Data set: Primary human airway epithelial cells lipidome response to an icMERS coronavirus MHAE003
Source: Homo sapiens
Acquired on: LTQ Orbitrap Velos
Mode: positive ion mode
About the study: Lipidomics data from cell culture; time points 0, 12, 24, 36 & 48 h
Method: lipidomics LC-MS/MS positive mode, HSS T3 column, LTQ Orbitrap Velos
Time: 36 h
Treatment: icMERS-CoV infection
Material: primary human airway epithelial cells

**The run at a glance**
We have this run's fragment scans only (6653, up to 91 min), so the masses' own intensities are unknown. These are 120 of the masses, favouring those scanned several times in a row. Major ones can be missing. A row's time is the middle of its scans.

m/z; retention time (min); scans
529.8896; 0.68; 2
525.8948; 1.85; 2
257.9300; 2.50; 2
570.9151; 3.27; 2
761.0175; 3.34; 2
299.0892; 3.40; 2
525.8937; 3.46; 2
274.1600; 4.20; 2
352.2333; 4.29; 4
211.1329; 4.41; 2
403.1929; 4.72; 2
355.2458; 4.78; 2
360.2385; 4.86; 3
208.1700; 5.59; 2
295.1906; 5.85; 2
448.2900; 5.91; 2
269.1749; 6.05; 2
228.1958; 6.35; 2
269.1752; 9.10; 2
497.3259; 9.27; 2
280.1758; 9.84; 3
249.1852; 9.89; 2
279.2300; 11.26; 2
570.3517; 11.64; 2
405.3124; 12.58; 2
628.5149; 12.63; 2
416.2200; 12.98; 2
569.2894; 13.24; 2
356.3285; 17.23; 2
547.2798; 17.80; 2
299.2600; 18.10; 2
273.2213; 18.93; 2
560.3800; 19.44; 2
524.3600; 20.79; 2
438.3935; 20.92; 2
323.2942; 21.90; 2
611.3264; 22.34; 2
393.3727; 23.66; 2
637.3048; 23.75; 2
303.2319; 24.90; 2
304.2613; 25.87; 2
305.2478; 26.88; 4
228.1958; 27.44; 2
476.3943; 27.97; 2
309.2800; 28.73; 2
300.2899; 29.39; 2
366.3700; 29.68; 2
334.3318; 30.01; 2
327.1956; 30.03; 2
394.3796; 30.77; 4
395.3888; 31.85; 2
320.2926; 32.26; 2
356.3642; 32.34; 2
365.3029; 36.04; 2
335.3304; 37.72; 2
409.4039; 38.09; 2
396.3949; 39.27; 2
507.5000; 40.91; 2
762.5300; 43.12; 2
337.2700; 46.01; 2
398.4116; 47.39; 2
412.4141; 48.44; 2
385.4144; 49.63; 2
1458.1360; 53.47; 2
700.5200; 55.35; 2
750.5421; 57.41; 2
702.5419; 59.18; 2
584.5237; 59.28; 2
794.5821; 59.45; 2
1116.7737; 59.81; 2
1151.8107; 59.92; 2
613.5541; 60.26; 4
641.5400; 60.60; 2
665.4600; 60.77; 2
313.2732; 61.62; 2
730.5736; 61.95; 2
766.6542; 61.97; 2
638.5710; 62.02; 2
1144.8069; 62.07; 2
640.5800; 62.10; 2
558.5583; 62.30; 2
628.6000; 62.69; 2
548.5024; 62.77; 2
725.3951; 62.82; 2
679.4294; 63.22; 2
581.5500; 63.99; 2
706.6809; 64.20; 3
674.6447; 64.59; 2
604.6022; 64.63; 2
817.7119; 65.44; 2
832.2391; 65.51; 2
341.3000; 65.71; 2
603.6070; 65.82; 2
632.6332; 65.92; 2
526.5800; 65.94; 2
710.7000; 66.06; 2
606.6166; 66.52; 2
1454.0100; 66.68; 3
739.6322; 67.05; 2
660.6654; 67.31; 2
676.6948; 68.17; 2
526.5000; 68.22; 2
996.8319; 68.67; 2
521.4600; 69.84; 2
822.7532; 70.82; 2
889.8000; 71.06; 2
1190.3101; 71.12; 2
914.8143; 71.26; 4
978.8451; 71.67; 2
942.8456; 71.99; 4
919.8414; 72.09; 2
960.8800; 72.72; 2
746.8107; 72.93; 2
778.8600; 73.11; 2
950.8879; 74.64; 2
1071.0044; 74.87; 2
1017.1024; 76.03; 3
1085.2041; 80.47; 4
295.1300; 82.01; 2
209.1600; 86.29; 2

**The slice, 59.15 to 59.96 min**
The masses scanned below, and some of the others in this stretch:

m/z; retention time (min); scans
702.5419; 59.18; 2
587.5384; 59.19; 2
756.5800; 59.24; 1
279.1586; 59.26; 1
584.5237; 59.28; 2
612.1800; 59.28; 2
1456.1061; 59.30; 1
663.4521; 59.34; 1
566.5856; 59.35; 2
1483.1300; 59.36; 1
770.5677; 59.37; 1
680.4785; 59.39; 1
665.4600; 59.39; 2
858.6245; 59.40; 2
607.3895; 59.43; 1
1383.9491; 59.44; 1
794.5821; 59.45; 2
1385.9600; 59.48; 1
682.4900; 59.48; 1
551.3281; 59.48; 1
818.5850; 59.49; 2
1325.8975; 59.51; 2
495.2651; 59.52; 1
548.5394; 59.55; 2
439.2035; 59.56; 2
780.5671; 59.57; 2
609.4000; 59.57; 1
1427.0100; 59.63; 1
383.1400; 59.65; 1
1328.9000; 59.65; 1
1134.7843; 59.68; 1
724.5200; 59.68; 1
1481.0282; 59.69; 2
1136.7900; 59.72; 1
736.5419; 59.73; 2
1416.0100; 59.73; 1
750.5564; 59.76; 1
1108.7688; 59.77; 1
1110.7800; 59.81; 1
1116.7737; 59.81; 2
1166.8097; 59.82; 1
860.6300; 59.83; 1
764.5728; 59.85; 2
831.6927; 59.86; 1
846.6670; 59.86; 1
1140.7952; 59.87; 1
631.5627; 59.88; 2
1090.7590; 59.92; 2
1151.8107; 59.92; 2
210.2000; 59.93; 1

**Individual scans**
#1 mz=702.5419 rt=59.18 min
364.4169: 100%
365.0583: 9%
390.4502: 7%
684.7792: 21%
Best ion formula, uncertain: C39H77NO7P+. A better scan would help confirm this. Much of the strong signal is not assigned to this ion.

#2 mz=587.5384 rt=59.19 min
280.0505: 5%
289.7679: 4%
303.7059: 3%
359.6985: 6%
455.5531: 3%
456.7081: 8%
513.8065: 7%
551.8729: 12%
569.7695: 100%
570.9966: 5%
Best ion formula, uncertain: C39H71O3+. A better scan would help confirm this. Much of the strong signal is not assigned to this ion.

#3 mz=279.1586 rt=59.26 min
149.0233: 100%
Ion C16H23O4+, likely [M+H]+ of C16H22O4; structure open. Class: Benzene and substituted derivatives.
Annotated peaks:
149.0233 C8H5O3+

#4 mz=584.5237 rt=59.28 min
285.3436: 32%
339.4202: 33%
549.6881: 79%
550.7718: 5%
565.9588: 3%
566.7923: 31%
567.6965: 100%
Best ion formula, uncertain: C35H70NO5+. Much of the strong signal is not assigned to this ion.

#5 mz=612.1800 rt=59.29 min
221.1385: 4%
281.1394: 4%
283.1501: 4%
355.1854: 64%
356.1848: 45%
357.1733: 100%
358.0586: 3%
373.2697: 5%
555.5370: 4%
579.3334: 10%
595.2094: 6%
Reads as siloxane background ion. A better scan would help confirm this.

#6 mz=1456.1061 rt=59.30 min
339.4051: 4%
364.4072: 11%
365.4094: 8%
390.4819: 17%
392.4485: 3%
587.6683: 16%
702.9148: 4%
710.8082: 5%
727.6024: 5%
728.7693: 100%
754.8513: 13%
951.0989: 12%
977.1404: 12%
Best ion formula, uncertain: C82H157N2O14P2+. Another ion of the same compound would help confirm this. Much of the strong signal is not assigned to this ion.

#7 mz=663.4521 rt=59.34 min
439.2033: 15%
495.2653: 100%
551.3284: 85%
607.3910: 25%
[M+H]+ of C42H63O4P, probably Tris(2,4-di-tert-butylphenyl)phosphate, CC(C)(C)c1ccc(OP(=O)(Oc2ccc(C(C)(C)C)cc2C(C)(C)C)Oc2ccc(C(C)(C)C)cc2C(C)(C)C)c(C(C)(C)C)c1. Class: Organic phosphoric acids and derivatives.
Possible structures for C42H63O4P [M+H]+ (probability):
Tris(2,4-di-tert-butylphenyl)phosphate, CC(C)(C)c1ccc(OP(=O)(Oc2ccc(C(C)(C)C)cc2C(C)(C)C)Oc2ccc(C(C)(C)C)cc2C(C)(C)C)c(C(C)(C)C)c1: 80%
tris(3,5-ditert-butylphenyl) phosphate, CC(C)(C)c1cc(OP(=O)(Oc2cc(C(C)(C)C)cc(C(C)(C)C)c2)Oc2cc(C(C)(C)C)cc(C(C)(C)C)c2)cc(C(C)(C)C)c1: 4%
not listed: 16%
Annotated peaks:
439.2033 C26H32O4P+
495.2653 C30H40O4P+
551.3284 C34H48O4P+
607.3910 C38H56O4P+

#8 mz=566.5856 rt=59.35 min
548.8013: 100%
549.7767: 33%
Composition C37H76NO2+; not identified further. A better scan would help confirm this.

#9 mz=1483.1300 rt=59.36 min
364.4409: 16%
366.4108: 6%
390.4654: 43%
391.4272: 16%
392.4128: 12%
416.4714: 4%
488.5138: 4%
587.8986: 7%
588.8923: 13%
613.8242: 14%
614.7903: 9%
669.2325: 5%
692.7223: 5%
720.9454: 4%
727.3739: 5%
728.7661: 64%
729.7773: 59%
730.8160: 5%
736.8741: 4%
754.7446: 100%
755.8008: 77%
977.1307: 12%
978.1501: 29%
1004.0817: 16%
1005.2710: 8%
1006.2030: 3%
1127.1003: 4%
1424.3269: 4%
Best ion formula, uncertain: C81H162NO17P2+. Much of the strong signal is not assigned to this ion.

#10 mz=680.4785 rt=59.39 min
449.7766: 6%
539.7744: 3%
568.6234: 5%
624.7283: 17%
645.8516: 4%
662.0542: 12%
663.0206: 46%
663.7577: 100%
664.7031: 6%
Best ion formula, uncertain: C42H67NO4P+. Another ion of the same compound would help confirm this. Much of the strong signal is not assigned to this ion.

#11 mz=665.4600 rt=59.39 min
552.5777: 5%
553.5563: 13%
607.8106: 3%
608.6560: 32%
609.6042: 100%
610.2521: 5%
Best ion formula, uncertain: C42H64O4P+. The selected precursor is its M+2 isotope peak.

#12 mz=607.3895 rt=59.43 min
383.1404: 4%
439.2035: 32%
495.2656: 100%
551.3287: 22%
Ion C38H56O4P+, likely [M+H]+ of C38H55O4P; structure open. Class: Organic phosphoric acids and derivatives.
Possible structures for C38H55O4P [M+H]+ (probability):
CC(C)(C)c1ccc(OP(=O)(Oc2ccc(C(C)(C)C)cc2C(C)(C)C)Oc2ccc(C(C)(C)C)cc2C(C)(C)C)cc1 (in silico): 16%
(2-tert-butylphenyl) bis(2,4-ditert-butylphenyl) phosphate, CC(C)(C)c1ccc(OP(=O)(Oc2ccccc2C(C)(C)C)Oc2ccc(C(C)(C)C)cc2C(C)(C)C)c(C(C)(C)C)c1: 4%
not listed: 80%
Annotated peaks:
383.1404 C22H24O4P+
439.2035 C26H32O4P+
495.2656 C30H40O4P+
551.3287 C34H48O4P+

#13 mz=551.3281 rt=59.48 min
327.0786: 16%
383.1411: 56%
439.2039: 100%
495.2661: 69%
Tentatively bis(2,4-ditert-butylphenyl) phenyl phosphate, CC(C)(C)c1ccc(OP(=O)(Oc2ccccc2)Oc2ccc(C(C)(C)C)cc2C(C)(C)C)c(C(C)(C)C)c1 or a related isomer (C34H47O4P, [M+H]+). Class: Organic phosphoric acids and derivatives.
Possible structures for C34H47O4P [M+H]+ (probability):
bis(2,4-ditert-butylphenyl) phenyl phosphate, CC(C)(C)c1ccc(OP(=O)(Oc2ccccc2)Oc2ccc(C(C)(C)C)cc2C(C)(C)C)c(C(C)(C)C)c1: 34%
not listed: 66%
Annotated peaks:
327.0786 C18H16O4P+
383.1411 C22H24O4P+
439.2039 C26H32O4P+
495.2661 C30H40O4P+

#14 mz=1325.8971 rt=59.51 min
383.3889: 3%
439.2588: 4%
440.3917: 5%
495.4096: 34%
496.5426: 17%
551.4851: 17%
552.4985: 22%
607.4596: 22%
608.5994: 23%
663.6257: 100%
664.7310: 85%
Best ion formula, uncertain: C84H127O8P2+. Another ion of the same compound would help confirm this. Much of the strong signal is not assigned to this ion.

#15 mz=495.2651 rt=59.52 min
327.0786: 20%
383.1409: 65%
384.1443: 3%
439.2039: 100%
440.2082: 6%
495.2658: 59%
Tentatively tris(4-tert-butylphenyl) phosphate, CC(C)(C)c1ccc(OP(=O)(Oc2ccc(C(C)(C)C)cc2)Oc2ccc(C(C)(C)C)cc2)cc1 (C30H39O4P, [M+H]+). Class: Organic phosphoric acids and derivatives.
Possible structures for C30H39O4P [M+H]+ (probability):
tris(4-tert-butylphenyl) phosphate, CC(C)(C)c1ccc(OP(=O)(Oc2ccc(C(C)(C)C)cc2)Oc2ccc(C(C)(C)C)cc2)cc1: 54%
Tris(tert-butylphenyl) phosphate, CC(C)(C)c1ccccc1OP(=O)(Oc1ccccc1C(C)(C)C)Oc1ccccc1C(C)(C)C: 9%
tris[4-(2-methylpropyl)phenyl] phosphate, CC(C)Cc1ccc(OP(=O)(Oc2ccc(CC(C)C)cc2)Oc2ccc(CC(C)C)cc2)cc1: 6%
not listed: 31%
Annotated peaks:
327.0786 C18H16O4P+
383.1409 C22H24O4P+
439.2039 C26H32O4P+
495.2658 C30H40O4P+ (precursor)

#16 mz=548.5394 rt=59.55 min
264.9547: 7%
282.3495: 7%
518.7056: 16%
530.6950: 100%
Composition C36H70NO2+; not identified further. A better scan would help confirm this. Much of the strong signal is not assigned to this ion.

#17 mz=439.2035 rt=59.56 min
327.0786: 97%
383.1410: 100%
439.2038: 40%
Ion C26H32O4P+, likely [M+H]+ of C26H31O4P; structure open.
Annotated peaks:
327.0786 C18H16O4P+
383.1410 C22H24O4P+
439.2038 C26H32O4P+ (precursor)

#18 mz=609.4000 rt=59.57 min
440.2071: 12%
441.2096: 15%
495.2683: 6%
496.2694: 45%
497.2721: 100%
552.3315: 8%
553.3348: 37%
Best ion formula, uncertain: C38H56O4P+. The selected precursor is its M+2 isotope peak.

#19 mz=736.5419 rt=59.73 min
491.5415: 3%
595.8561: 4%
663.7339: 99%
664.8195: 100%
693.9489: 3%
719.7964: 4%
Best ion formula, uncertain: C51H71NNaO+. A better scan would help confirm this. Much of the strong signal is not assigned to this ion.

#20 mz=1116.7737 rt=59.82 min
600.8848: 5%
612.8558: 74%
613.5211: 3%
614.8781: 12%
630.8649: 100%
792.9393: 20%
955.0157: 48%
Best ion formula, uncertain: C60H110NO17+. A better scan would help confirm this. Much of the strong signal is not assigned to this ion.

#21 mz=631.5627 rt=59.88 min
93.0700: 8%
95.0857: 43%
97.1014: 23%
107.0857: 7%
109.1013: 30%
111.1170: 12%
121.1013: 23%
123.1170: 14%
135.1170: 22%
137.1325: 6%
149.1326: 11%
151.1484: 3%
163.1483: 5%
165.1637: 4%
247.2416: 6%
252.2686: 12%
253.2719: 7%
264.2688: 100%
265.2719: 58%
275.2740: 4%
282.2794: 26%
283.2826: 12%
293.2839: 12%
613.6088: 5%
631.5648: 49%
Reads as inorganic or metal-containing ion. A better scan would help confirm this.

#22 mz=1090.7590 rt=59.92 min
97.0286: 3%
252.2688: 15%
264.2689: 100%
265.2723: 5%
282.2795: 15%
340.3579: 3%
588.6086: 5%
Tentatively CCCCCCCCCCCCCC=CC(O)C(COC1OC(COC2OC(CO)C(OC3OC(CO)C(O)C(O)C3O)C(O)C2O)C(O)C(O)C1O)NC(=O)CCCCCCCCCCCCCCCCCCCCC or a related isomer (C58H109NO18, [M+H-H2O]+). Class: Sphingolipids.
Possible structures for C58H109NO18 [M+H-H2O]+ (probability):
CCCCCCCCCCCCCC=CC(O)C(COC1OC(CO)C(OC2OC(CO)C(OC3OC(CO)C(O)C(O)C3O)C(O)C2O)C(O)C1O)NC(=O)CCCCCCCCCCCCCCCCCCCCC: 5%
CCCCCCCCCCCCCC=CC(O)C(COC1OC(COC2OC(CO)C(OC3OC(CO)C(O)C(O)C3O)C(O)C2O)C(O)C(O)C1O)NC(=O)CCCCCCCCCCCCCCCCCCCCC: 5%
not listed: 90%
Annotated peaks:
252.2688 C17H34N+
264.2689 C18H34N+
282.2795 C18H36NO+

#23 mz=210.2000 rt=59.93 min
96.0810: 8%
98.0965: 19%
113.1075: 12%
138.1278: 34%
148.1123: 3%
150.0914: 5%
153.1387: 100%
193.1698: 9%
No confident formula. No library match.

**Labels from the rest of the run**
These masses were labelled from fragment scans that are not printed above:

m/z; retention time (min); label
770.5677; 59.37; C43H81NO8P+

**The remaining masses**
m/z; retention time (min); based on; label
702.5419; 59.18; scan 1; tentatively C39H77NO7P+ (the spectrum may be mixed)
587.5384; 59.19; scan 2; tentatively C39H71O3+ (the spectrum may be mixed)
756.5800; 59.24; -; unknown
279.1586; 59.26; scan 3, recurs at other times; probably C16H22O4 [M+H]+ (perhaps background, or a peak's tail)
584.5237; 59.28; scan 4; tentatively C35H70NO5+ (the spectrum may be mixed)
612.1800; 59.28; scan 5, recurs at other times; probably a siloxane background ion (perhaps background, or a peak's tail)
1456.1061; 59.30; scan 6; tentatively C82H157N2O14P2+ (the spectrum may be mixed)
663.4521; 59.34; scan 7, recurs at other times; likely Tris(2,4-di-tert-butylphenyl)phosphate, C42H63O4P [M+H]+, usually a lab contaminant (perhaps background, or a peak's tail)
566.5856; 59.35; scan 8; probably C37H76NO2+
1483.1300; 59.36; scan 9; tentatively C81H162NO17P2+ (the spectrum may be mixed)
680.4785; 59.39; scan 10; tentatively C42H67NO4P+ (the spectrum may be mixed)
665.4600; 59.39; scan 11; perhaps an isotope peak of C42H64O4P+
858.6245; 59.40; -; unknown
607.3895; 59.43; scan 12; probably C38H55O4P [M+H]+
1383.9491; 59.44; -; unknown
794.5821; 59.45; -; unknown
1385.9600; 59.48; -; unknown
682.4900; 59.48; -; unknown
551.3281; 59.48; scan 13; tentatively bis(2,4-ditert-butylphenyl) phenyl phosphate or an isomer, C34H47O4P [M+H]+, usually a lab contaminant
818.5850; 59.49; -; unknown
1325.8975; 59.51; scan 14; tentatively C84H127O8P2+ (the spectrum may be mixed)
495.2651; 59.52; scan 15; tentatively tris(4-tert-butylphenyl) phosphate, C30H39O4P [M+H]+, usually a lab contaminant
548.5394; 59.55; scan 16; probably C36H70NO2+ (the spectrum may be mixed)
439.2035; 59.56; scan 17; probably C26H31O4P [M+H]+
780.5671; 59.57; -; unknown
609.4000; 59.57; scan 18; perhaps an isotope peak of C38H56O4P+
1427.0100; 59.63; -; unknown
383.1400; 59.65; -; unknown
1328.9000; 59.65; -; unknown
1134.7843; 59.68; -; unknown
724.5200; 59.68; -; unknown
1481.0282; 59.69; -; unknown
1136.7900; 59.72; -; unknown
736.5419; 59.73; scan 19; tentatively C51H71NNaO+ (the spectrum may be mixed)
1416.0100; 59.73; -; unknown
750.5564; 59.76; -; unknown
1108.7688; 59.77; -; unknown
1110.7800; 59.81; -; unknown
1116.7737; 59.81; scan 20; tentatively C60H110NO17+ (the spectrum may be mixed)
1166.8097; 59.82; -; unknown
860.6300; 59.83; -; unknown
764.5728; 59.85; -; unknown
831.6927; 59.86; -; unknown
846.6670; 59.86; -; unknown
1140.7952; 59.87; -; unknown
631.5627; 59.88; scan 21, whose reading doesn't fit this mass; unknown
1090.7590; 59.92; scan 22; tentatively CCCCCCCCCCCCCC=CC(O)C(COC1OC(COC2OC(CO)C(OC3OC(CO)C(O)C(O)C3O)C(O)C2O)C(O)C(O)C1O)NC(=O)CCCCCCCCCCCCCCCCCCCCC or an isomer, C58H109NO18 [M+H-H2O]+
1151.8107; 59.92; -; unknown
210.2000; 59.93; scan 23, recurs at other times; unknown (perhaps background, or a peak's tail)